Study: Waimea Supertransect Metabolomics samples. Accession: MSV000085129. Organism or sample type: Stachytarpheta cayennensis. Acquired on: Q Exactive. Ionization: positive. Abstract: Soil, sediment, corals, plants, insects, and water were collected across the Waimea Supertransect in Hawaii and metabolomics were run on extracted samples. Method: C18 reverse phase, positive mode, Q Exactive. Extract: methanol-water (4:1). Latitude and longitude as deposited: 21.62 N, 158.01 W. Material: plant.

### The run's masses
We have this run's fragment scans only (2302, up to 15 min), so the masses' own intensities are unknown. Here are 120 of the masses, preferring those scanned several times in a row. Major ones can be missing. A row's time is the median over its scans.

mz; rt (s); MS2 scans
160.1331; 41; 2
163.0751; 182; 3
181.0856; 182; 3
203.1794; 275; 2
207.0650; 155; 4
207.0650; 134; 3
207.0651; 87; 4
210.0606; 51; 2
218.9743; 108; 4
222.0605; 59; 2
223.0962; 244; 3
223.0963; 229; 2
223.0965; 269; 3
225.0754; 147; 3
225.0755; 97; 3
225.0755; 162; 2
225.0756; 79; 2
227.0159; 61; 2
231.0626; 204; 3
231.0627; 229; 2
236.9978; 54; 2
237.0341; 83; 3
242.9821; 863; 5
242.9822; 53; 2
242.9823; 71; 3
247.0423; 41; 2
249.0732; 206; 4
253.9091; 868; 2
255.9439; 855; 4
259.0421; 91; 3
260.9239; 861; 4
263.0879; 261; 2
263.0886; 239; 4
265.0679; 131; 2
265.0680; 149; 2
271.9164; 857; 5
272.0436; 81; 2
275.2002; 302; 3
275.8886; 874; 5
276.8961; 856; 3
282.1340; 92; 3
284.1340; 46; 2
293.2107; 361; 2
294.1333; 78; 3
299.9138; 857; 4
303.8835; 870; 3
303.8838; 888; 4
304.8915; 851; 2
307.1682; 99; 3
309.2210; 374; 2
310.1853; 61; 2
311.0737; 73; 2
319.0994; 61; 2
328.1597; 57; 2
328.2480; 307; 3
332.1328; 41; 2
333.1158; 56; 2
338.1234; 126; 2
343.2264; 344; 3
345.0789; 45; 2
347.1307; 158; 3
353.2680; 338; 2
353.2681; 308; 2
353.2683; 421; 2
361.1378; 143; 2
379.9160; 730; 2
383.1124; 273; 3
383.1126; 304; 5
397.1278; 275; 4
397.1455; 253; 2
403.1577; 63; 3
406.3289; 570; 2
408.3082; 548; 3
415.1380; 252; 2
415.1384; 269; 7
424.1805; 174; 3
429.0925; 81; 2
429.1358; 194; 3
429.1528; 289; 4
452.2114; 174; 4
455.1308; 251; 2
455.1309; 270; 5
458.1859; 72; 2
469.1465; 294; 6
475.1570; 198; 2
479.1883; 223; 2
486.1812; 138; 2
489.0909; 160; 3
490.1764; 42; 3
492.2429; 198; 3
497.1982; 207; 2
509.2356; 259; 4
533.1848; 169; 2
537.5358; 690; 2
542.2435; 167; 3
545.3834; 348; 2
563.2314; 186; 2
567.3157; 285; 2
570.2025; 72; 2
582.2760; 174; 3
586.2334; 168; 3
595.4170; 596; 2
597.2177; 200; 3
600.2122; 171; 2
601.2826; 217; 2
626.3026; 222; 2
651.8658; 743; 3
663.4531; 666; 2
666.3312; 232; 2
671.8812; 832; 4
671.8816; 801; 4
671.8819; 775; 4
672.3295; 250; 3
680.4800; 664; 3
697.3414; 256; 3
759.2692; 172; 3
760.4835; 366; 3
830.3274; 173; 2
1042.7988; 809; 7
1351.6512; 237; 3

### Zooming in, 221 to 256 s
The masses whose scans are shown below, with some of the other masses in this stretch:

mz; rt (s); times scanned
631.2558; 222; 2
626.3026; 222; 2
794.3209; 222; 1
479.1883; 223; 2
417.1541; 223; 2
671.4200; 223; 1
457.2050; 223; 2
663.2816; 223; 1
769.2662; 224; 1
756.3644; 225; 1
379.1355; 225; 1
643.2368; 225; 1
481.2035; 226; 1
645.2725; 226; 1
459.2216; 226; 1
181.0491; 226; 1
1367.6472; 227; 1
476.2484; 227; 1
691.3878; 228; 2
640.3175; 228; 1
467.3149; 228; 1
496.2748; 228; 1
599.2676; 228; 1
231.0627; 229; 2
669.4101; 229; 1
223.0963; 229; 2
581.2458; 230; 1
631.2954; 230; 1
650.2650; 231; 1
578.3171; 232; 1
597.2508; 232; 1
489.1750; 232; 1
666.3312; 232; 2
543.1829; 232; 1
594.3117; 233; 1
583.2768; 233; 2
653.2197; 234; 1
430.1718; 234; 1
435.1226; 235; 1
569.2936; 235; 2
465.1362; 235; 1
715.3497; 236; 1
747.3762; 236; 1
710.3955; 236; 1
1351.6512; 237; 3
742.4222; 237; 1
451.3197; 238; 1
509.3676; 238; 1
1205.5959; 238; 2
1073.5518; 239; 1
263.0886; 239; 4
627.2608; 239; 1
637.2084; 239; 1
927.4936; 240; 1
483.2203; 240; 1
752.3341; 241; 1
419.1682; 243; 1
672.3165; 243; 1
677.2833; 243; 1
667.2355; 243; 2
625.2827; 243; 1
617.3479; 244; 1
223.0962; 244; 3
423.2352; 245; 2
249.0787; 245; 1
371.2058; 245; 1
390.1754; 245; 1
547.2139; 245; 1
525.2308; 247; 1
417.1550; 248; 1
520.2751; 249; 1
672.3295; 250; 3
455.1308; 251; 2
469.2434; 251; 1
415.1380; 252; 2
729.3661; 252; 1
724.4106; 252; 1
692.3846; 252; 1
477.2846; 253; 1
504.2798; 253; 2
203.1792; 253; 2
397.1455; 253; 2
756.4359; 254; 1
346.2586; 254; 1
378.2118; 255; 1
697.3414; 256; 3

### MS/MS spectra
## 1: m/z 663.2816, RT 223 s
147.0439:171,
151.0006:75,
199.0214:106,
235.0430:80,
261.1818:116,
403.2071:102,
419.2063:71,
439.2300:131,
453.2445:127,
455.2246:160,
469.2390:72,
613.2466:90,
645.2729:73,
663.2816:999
Best ion formula, uncertain: C28H48NaO16+. This ion alone may not settle the call.
Peaks: 147.0439 C9H7O2+; 151.0006 C5H4NaO4+; 199.0214 C6H8NaO6+; 235.0430 C6H12NaO8+; 261.1818 C15H26NaO2+; 439.2300 C21H36NaO8+; 453.2445 C22H38NaO8+; 455.2246 C21H36NaO9+; 645.2729 C28H46NaO15+ (H2O lost); 663.2816 precursor

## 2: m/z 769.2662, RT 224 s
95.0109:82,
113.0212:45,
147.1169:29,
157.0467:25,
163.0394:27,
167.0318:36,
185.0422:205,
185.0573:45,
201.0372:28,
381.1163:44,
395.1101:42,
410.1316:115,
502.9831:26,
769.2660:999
Ion C37H46NaO16+, likely [M+Na]+ of C37H46O16; structure open. Likely class: Lignan glycosides. A better scan would help confirm this.
Peaks: 95.0109 C3H4NaO2+; 113.0212 C3H6NaO3+; 147.1169 C11H15+; 157.0467 C5H10NaO4+; 163.0394 C9H7O3+; 167.0318 C6H8NaO4+; 185.0422 C6H10NaO5+; 185.0573 C10H10NaO2+; 201.0372 C6H10NaO6+; 381.1163 C16H22NaO9+; 395.1101 C20H20NaO7+; 410.1316 C30H18O2+•; 769.2660 precursor

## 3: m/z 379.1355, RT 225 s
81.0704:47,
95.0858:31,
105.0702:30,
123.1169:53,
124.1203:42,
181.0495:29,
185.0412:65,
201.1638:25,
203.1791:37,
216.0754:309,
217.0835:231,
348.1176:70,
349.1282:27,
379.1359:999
[M+Na]+ of C17H24O8; a weak lead is Acantrifoside E, CC=Cc1cc(OC)c(OC2OC(CO)C(O)C(O)C2O)c(OC)c1 or something close to it.
Peaks: 81.0704 C6H9+; 95.0858 C7H11+; 105.0702 C8H9+; 123.1169 C9H15+; 181.0495 C9H9O4+; 185.0412 C6H10NaO5+; 216.0754 C11H13NaO3+•; 217.0835 C11H14NaO3+; 348.1176 C16H21NaO7+•; 379.1359 precursor

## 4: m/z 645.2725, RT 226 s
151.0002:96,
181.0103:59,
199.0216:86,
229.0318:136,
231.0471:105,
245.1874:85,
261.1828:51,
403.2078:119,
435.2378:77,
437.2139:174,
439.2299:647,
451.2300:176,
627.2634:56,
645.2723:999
Ion C28H46NaO15+, likely [M+Na]+ of C28H46O15; structure open.
Peaks: 151.0002 C5H4NaO4+; 181.0103 C6H6NaO5+; 199.0216 C6H8NaO6+; 229.0318 C7H10NaO7+; 231.0471 C7H12NaO7+; 245.1874 C15H26NaO+; 261.1828 C15H26NaO2+; 403.2078 C21H32NaO6+; 435.2378 C24H35O7+; 437.2139 C21H34NaO8+; 439.2299 C21H36NaO8+; 451.2300 C22H36NaO8+; 627.2634 C28H44NaO14+ (H2O lost); 645.2723 precursor

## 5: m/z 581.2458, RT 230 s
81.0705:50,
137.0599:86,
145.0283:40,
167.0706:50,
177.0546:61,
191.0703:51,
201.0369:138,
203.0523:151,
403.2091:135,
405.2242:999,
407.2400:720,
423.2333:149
By mass alone: 167.0706 C9H11O3+, 137.0599 C8H9O2+, 81.0705 C6H9+.

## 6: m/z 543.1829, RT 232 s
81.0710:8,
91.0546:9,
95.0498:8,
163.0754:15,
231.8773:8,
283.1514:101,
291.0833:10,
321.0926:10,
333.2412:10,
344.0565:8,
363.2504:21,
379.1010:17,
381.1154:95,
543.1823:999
Best ion formula, uncertain: C26H32NaO11+.
Peaks: 91.0546 C7H7+; 95.0498 C6H7O+; 163.0754 C10H11O2+; 283.1514 C13H24NaO5+; 291.0833 C13H16NaO6+; 381.1154 C16H22NaO9+; 543.1823 precursor

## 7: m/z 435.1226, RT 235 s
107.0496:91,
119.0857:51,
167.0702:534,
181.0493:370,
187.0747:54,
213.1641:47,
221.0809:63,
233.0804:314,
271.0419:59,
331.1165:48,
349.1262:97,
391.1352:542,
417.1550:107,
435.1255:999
By mass alone: 119.0857 C9H11+, 107.0496 C7H7O+.

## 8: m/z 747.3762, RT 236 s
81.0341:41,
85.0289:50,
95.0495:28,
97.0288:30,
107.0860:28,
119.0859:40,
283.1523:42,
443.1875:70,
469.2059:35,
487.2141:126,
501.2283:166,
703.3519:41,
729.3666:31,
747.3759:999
Ion C34H60NaO16+, likely [M+Na]+ of C34H60O16; structure open.
Peaks: 81.0341 C5H5O+; 85.0289 C4H5O2+; 95.0495 C6H7O+; 97.0288 C5H5O2+; 107.0860 C8H11+; 119.0859 C9H11+; 283.1523 C13H24NaO5+; 443.1875 C19H32NaO10+; 469.2059 C21H34NaO10+; 487.2141 C21H36NaO11+; 729.3666 C34H58NaO15+ (H2O lost); 747.3759 precursor

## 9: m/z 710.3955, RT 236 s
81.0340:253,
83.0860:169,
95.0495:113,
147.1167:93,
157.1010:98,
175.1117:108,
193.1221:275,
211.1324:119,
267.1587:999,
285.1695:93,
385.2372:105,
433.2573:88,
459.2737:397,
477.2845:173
By mass alone: 157.1010 C12H13+, 147.1167 C11H15+, 95.0495 C6H7O+, 83.0860 C6H11+, 81.0340 C5H5O+.

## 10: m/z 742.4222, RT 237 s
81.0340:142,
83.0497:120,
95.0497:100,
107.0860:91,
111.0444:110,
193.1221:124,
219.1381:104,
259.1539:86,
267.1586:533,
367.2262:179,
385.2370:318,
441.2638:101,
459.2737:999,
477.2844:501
Comes out with scan 8, and the two masses fit one molecule, C34H60O16, as [M+Na]+ there and [M+NH4]+ here. So this ion is probably C34H64NO16+.
Peaks: 81.0340 C5H5O+; 83.0497 C5H7O+; 95.0497 C6H7O+; 107.0860 C8H11+; 111.0444 C6H7O2+; 193.1221 C12H17O2+; 219.1381 C14H19O2+; 259.1539 C13H23O5+; 267.1586 C15H23O4+; 367.2262 C24H31O3+; 385.2370 C24H33O4+

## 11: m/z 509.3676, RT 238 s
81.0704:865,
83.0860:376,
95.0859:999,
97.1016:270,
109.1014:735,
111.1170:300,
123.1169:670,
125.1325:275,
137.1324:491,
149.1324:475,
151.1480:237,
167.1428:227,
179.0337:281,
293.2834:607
Best ion formula, uncertain: C26H53O9+.
Peaks: 81.0704 C6H9+; 83.0860 C6H11+; 95.0859 C7H11+; 97.1016 C7H13+; 109.1014 C8H13+; 111.1170 C8H15+; 123.1169 C9H15+; 125.1325 C9H17+; 137.1324 C10H17+; 149.1324 C11H17+; 151.1480 C11H19+; 167.1428 C11H19O+; 179.0337 C9H7O4+

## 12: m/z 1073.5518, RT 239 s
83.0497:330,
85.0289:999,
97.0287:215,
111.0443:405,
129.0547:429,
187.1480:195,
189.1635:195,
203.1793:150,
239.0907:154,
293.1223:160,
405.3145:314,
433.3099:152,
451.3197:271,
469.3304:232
Composition C53H85O22+; not identified further.
Peaks: 83.0497 C5H7O+; 85.0289 C4H5O2+; 97.0287 C5H5O2+; 111.0443 C6H7O2+; 129.0547 C6H9O3+; 187.1480 C14H19+; 189.1635 C14H21+; 203.1793 C15H23+; 239.0907 C12H15O5+; 293.1223 C12H21O8+; 405.3145 C29H41O+; 433.3099 C30H41O2+; 451.3197 C30H43O3+; 469.3304 C30H45O4+

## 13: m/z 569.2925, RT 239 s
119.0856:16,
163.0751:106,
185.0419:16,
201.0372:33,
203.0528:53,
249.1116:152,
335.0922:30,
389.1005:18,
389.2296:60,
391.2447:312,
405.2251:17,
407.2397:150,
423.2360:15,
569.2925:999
Ion C27H46NaO11+, likely [M+Na]+ of C27H46O11; structure open.
Peaks: 119.0856 C9H11+; 163.0751 C10H11O2+; 185.0419 C6H10NaO5+; 201.0372 C6H10NaO6+; 203.0528 C6H12NaO6+; 249.1116 C14H17O4+; 389.2296 C21H34NaO5+; 391.2447 C21H36NaO5+; 405.2251 C21H34NaO6+; 407.2397 C21H36NaO6+; 423.2360 C21H36NaO7+; 569.2925 precursor

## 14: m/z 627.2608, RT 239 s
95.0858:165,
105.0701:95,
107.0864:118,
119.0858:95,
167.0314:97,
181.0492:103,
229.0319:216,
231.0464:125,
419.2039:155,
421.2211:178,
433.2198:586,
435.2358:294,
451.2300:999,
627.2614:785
Precursor loses C6H8O6 to 451.2300. By mass alone: 119.0858 C9H11+, 105.0701 C8H9+, 95.0858 C7H11+.

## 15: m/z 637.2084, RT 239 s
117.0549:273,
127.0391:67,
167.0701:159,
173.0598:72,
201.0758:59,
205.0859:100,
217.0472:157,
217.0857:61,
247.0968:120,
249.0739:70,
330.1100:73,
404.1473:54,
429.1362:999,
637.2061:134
By mass alone: 127.0391 C6H7O3+, 117.0549 C5H9O3+. Formula candidates: C28H38NaO15+ 0.31.

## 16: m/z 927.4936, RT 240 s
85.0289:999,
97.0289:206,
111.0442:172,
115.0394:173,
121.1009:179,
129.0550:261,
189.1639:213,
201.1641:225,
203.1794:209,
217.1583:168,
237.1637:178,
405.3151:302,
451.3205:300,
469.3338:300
Ion C47H75O18+, likely [M+H]+ of C47H74O18; structure open.
Peaks: 85.0289 C4H5O2+; 97.0289 C5H5O2+; 111.0442 C6H7O2+; 115.0394 C5H7O3+; 121.1009 C9H13+; 129.0550 C6H9O3+; 189.1639 C14H21+; 201.1641 C15H21+; 203.1794 C15H23+; 217.1583 C15H21O+; 237.1637 C18H21+; 405.3151 C29H41O+; 451.3205 C30H43O3+

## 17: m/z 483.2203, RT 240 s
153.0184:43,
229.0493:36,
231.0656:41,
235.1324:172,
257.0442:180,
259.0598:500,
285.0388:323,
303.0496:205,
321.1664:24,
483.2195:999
Best ion formula, uncertain: C22H36NaO10+.
Peaks: 153.0184 C7H5O4+; 229.0493 C13H9O4+; 231.0656 C13H11O4+; 235.1324 C14H19O3+; 257.0442 C14H9O5+; 259.0598 C14H11O5+; 321.1664 C16H26NaO5+; 483.2195 precursor

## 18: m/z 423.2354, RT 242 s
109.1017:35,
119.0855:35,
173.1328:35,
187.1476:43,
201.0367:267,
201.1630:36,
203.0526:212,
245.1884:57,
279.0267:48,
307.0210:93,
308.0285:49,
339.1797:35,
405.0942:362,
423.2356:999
Ion C21H36NaO7+, likely [M+Na]+ of C21H36O7; structure open. A better scan would help confirm this.
Peaks: 109.1017 C8H13+; 119.0855 C9H11+; 173.1328 C13H17+; 187.1476 C14H19+; 201.0367 C6H10NaO6+; 201.1630 C15H21+; 203.0526 C6H12NaO6+; 245.1884 C15H26NaO+; 339.1797 C18H27O6+; 423.2356 precursor

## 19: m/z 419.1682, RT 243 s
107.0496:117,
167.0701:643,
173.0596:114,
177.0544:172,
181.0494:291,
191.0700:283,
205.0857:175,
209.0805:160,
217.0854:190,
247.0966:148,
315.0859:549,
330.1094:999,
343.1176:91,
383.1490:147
[M+H]+ of C22H26O8; probably syringaresinol, COc1cc(C2OCC3C(c4cc(OC)c(O)c(OC)c4)OCC23)cc(OC)c1O or a near isomer.
Chance of each structure for C22H26O8 [M+H]+: syringaresinol, COc1cc(C2OCC3C(c4cc(OC)c(O)c(OC)c4)OCC23)cc(OC)c1O: 32%; other: 68%
Peaks: 107.0496 C7H7O+; 167.0701 C9H11O3+; 173.0596 C11H9O2+; 177.0544 C10H9O3+; 181.0494 C9H9O4+; 191.0700 C11H11O3+; 205.0857 C12H13O3+; 209.0805 C11H13O4+; 217.0854 C13H13O3+; 247.0966 C14H15O4+; 315.0859 C17H15O6+; 330.1094 C18H18O6+•; 343.1176 C19H19O6+ (C3H8O2 lost); 383.1490 C22H23O6+ (2 H2O lost)

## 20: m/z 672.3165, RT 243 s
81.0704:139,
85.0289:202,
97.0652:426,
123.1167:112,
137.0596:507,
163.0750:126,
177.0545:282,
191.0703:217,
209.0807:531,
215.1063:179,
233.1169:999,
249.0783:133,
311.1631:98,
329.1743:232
By mass alone: 123.1167 C9H15+, 97.0652 C6H9O+, 85.0289 C4H5O2+, 81.0704 C6H9+. Formula candidates: C39H46NO9+ 0.43.

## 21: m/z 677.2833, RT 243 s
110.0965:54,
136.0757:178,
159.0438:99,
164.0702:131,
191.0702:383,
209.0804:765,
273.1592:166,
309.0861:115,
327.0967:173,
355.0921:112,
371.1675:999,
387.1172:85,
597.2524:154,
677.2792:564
Ion C35H41N4O10+, likely [M+H]+ of C35H40N4O10; structure open. A better scan would help confirm this.
Peaks: 110.0965 C7H12N+; 136.0757 C8H10NO+; 159.0438 C10H7O2+; 164.0702 C9H10NO2+; 191.0702 C11H11O3+; 209.0804 C11H13O4+; 273.1592 C16H21N2O2+; 309.0861 C17H13N2O4+; 327.0967 C17H15N2O5+; 355.0921 C18H15N2O6+; 677.2792 precursor

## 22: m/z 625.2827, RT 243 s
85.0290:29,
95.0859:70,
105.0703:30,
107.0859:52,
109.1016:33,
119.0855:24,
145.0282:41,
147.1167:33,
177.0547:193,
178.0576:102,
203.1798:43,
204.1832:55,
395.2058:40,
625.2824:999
By mass alone: 147.1167 C11H15+, 119.0855 C9H11+, 109.1016 C8H13+, 107.0859 C8H11+, 105.0703 C8H9+, 95.0859 C7H11+, 85.0290 C4H5O2+.

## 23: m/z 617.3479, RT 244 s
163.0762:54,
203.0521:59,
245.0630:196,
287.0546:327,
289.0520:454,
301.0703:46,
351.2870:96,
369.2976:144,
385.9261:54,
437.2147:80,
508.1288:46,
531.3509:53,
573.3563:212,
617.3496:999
Best ion formula, uncertain: C29H54NaO12+.

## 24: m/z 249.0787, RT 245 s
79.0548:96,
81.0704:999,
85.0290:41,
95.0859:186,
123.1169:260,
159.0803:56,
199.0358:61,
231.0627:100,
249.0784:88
By mass alone: 123.1169 C9H15+, 95.0859 C7H11+, 81.0704 C6H9+, 79.0548 C6H7+. Formula candidates: C10H17O5S+ 0.25.

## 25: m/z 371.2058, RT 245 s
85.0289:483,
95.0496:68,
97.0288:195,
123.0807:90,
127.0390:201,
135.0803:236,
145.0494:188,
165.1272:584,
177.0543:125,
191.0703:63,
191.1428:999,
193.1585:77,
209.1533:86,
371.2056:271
Composition C19H31O7+; not identified further.
Peaks: 85.0289 C4H5O2+; 95.0496 C6H7O+; 97.0288 C5H5O2+; 123.0807 C8H11O+; 127.0390 C6H7O3+; 135.0803 C9H11O+; 145.0494 C6H9O4+; 165.1272 C11H17O+; 177.0543 C10H9O3+; 191.0703 C11H11O3+; 191.1428 C13H19O+; 193.1585 C13H21O+; 209.1533 C13H21O2+; 371.2056 precursor

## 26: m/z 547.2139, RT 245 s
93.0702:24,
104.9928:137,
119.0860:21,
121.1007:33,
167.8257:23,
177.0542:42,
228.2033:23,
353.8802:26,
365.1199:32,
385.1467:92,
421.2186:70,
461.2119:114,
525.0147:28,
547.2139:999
Best ion formula, uncertain: C26H36NaO11+.

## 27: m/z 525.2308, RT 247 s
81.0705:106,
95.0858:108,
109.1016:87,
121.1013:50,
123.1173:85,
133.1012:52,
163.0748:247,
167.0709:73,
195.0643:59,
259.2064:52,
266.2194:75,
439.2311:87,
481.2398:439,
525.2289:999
Ion C24H38NaO11+, likely [M+Na]+ of C24H38O11; structure open. A better scan would help confirm this.
Peaks: 81.0705 C6H9+; 95.0858 C7H11+; 109.1016 C8H13+; 121.1013 C9H13+; 123.1173 C9H15+; 133.1012 C10H13+; 163.0748 C10H11O2+; 167.0709 C9H11O3+; 195.0643 C10H11O4+; 259.2064 C18H27O+; 439.2311 C21H36NaO8+ (C3H2O3 lost); 481.2398 C23H38NaO9+ (CO2 lost); 525.2289 precursor

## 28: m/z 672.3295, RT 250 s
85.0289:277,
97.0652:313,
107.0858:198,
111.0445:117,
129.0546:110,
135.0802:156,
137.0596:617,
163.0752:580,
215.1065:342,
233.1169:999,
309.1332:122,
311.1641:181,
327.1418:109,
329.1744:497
By mass alone: 135.0802 C9H11O+, 129.0546 C6H9O3+, 111.0445 C6H7O2+, 107.0858 C8H11+, 97.0652 C6H9O+, 85.0289 C4H5O2+.

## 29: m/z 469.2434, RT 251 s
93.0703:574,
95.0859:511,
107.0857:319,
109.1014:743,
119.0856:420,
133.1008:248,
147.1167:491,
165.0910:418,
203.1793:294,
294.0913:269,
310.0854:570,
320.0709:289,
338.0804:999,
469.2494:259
By mass alone: 147.1167 C11H15+, 133.1008 C10H13+, 119.0856 C9H11+, 109.1014 C8H13+, 107.0857 C8H11+, 95.0859 C7H11+, 93.0703 C7H9+.

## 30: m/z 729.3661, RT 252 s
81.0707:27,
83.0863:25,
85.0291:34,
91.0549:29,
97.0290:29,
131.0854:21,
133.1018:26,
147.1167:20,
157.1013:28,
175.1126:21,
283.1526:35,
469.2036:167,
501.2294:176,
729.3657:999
Best ion formula, uncertain: C34H58NaO15+. A better scan would help confirm this.
Peaks: 81.0707 C6H9+; 83.0863 C6H11+; 85.0291 C4H5O2+; 91.0549 C7H7+; 97.0290 C5H5O2+; 131.0854 C10H11+; 133.1018 C10H13+; 147.1167 C11H15+; 157.1013 C12H13+; 175.1126 C12H15O+; 283.1526 C13H24NaO5+; 469.2036 C21H34NaO10+; 501.2294 C22H38NaO11+; 729.3657 precursor

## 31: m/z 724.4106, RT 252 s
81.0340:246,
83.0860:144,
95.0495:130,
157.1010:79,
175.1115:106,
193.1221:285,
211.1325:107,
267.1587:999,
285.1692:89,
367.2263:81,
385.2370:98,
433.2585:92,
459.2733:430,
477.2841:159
Best ion formula, uncertain: C34H62NO15+. This ion alone may not settle the call.
Peaks: 81.0340 C5H5O+; 83.0860 C6H11+; 95.0495 C6H7O+; 157.1010 C12H13+; 175.1115 C12H15O+; 193.1221 C12H17O2+; 211.1325 C12H19O3+; 267.1587 C15H23O4+; 285.1692 C15H25O5+; 367.2263 C24H31O3+; 385.2370 C24H33O4+

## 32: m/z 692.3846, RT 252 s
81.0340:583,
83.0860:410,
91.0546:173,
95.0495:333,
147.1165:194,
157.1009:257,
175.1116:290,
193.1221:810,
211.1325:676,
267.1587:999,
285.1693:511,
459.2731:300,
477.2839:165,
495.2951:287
Likely the lipid MGDG 24:4;O4 (C33H54O14, [M+NH4]+).
Peaks: 81.0340 C5H5O+; 83.0860 C6H11+; 91.0546 C7H7+; 95.0495 C6H7O+; 147.1165 C11H15+; 157.1009 C12H13+; 175.1116 C12H15O+; 193.1221 C12H17O2+; 211.1325 C12H19O3+; 267.1587 C15H23O4+; 285.1693 C15H25O5+; 495.2951 C27H43O8+

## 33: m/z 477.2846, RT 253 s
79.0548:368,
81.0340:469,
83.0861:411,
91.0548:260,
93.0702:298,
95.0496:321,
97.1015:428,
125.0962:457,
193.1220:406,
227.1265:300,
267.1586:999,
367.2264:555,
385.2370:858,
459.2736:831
Composition C27H41O7+; not identified further.
Peaks: 79.0548 C6H7+; 81.0340 C5H5O+; 83.0861 C6H11+; 91.0548 C7H7+; 93.0702 C7H9+; 95.0496 C6H7O+; 97.1015 C7H13+; 125.0962 C8H13O+; 193.1220 C12H17O2+; 267.1586 C15H23O4+; 367.2264 C24H31O3+; 385.2370 C24H33O4+ (C3H8O3 lost); 459.2736 C27H39O6+ (H2O lost)

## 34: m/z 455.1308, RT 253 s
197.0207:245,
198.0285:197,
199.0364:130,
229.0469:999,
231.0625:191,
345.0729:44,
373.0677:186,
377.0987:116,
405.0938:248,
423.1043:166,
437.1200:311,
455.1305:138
Best ion formula, uncertain: C22H24NaO9+.
Peaks: 197.0207 C10H6NaO3+; 198.0285 C10H7NaO3+•; 199.0364 C10H8NaO3+; 229.0469 C11H10NaO4+; 231.0625 C11H12NaO4+; 377.0987 C20H18NaO6+ (C2H6O3 lost); 423.1043 C21H20NaO8+ (CH4O lost); 437.1200 C22H22NaO8+ (H2O lost); 455.1305 precursor

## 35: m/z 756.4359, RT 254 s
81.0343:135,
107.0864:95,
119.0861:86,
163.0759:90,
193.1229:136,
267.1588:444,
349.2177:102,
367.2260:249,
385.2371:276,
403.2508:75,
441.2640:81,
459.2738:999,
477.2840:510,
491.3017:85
Best ion formula, uncertain: C33H67NNaO16+. This ion alone may not settle the call.

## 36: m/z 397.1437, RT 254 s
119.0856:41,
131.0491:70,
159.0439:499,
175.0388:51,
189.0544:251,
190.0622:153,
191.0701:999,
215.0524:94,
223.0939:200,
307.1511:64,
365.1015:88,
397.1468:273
Formula candidates: C21H26NaO4S+ 0.13.

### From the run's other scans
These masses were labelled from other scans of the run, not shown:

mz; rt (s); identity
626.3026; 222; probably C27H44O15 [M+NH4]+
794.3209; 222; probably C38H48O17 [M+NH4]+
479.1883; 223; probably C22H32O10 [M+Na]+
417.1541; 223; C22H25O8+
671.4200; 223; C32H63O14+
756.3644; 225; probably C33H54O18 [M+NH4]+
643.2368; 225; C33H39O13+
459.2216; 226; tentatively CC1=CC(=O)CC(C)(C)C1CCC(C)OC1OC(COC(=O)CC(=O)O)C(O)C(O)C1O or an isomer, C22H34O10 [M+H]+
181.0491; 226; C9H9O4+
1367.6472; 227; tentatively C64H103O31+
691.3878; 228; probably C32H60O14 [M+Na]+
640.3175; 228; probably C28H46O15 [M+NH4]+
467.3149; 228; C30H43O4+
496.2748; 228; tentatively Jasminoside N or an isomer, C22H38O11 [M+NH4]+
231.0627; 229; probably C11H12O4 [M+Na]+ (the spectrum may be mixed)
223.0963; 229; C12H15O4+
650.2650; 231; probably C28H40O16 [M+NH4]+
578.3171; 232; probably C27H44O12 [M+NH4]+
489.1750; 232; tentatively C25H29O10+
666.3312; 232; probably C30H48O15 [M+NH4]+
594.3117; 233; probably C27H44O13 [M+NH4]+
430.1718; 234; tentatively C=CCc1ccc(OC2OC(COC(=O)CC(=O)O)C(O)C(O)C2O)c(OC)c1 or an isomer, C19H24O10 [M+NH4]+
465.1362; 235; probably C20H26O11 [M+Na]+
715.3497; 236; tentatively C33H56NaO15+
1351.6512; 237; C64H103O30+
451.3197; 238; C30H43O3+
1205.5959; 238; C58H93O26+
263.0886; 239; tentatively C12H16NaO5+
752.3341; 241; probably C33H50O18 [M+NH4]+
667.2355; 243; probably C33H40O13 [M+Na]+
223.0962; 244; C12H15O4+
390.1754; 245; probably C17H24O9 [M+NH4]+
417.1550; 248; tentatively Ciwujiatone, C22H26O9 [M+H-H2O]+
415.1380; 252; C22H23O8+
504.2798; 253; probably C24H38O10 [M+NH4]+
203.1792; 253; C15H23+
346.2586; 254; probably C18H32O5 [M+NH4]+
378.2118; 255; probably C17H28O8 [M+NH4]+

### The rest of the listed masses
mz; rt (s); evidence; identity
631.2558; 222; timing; probably [M+Na]+ of the molecule that gives 626.3026 (C27H44O15)
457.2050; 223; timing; probably [M+H]+ of the molecule that gives 479.1883 (C22H32O10)
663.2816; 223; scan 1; tentatively C28H48NaO16+
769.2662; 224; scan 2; probably C37H46O16 [M+Na]+
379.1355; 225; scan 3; tentatively Acantrifoside E or an isomer, C17H24O8 [M+Na]+
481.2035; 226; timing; probably [M+Na]+ of the molecule that gives 459.2216 (C22H34O10)
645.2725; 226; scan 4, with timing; probably [M+Na]+ of the molecule that gives 640.3175 (C28H46O15)
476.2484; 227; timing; probably [M+NH4]+ of the molecule that gives 459.2216 (C22H34O10)
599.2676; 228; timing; probably [M+Na]+ of the molecule that gives 594.3117 (C27H44O13)
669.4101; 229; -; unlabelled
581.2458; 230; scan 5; unlabelled
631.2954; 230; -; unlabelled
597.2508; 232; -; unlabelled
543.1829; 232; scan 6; tentatively C26H32NaO11+
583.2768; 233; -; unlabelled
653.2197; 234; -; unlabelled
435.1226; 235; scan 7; unlabelled
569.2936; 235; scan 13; probably C27H46O11 [M+Na]+
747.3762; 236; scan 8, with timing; probably [M+Na]+ of the molecule that gives 742.4222 (C34H60O16)
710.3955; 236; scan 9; unlabelled
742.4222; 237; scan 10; probably C34H60O16 [M+NH4]+
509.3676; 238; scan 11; tentatively C26H53O9+
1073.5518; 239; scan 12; C53H85O22+
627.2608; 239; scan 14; unlabelled
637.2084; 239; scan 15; unlabelled
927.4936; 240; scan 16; probably C47H74O18 [M+H]+
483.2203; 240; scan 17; tentatively C22H36NaO10+
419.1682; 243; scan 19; likely syringaresinol or an isomer, C22H26O8 [M+H]+
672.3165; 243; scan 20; unlabelled
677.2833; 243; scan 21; probably C35H40N4O10 [M+H]+
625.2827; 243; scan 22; unlabelled
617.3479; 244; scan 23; tentatively C29H54NaO12+
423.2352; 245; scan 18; probably C21H36O7 [M+Na]+
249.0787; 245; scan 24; unlabelled
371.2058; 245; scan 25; C19H31O7+
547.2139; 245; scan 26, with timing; tentatively C26H36NaO11+, though it may just be [M+2Na-H]+ of the molecule that gives 525.2308 (C24H38O11)
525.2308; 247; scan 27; probably C24H38O11 [M+Na]+
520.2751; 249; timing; probably [M+NH4]+ of the molecule that gives 525.2308 (C24H38O11)
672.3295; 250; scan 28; unlabelled
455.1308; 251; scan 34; tentatively C22H24NaO9+
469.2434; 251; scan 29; unlabelled
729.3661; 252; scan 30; tentatively C34H58NaO15+
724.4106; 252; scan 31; tentatively C34H62NO15+
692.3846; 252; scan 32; likely MGDG 24:4;O4, C33H54O14 [M+NH4]+
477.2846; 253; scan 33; C27H41O7+
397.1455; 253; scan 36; unlabelled
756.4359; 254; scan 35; tentatively C33H67NNaO16+
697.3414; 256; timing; probably [M+Na]+ of the molecule that gives 692.3846 (likely MGDG 24:4;O4)

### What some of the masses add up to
- At 222 s, 2 masses probably come from one molecule, C27H44O15: 626.3026 [M+NH4]+ and 631.2558 [M+Na]+.
- At 223 s, 2 masses probably come from one molecule, C22H32O10: 479.1883 [M+Na]+ and 457.2050 [M+H]+.
- At 226 s, 3 masses probably come from one molecule, tentatively CC1=CC(=O)CC(C)(C)C1CCC(C)OC1OC(COC(=O)CC(=O)O)C(O)C(O)C1O or an isomer (C22H34O10): 459.2216 [M+H]+, 481.2035 [M+Na]+ and 476.2484 [M+NH4]+.
- At 228 s, 2 masses probably come from one molecule, C28H46O15: 640.3175 [M+NH4]+ and 645.2725 [M+Na]+.
- At 233 s, 2 masses probably come from one molecule, C27H44O13: 594.3117 [M+NH4]+ and 599.2676 [M+Na]+.
- At 237 s, 2 masses probably come from one molecule, C34H60O16: 742.4222 [M+NH4]+ and 747.3762 [M+Na]+.
- At 247 s, 2 masses probably come from one molecule, C24H38O11: 525.2308 [M+Na]+ and 520.2751 [M+NH4]+.
- At 252 s, 2 masses probably come from one molecule, likely MGDG 24:4;O4 (C33H54O14): 692.3846 [M+NH4]+ and 697.3414 [M+Na]+.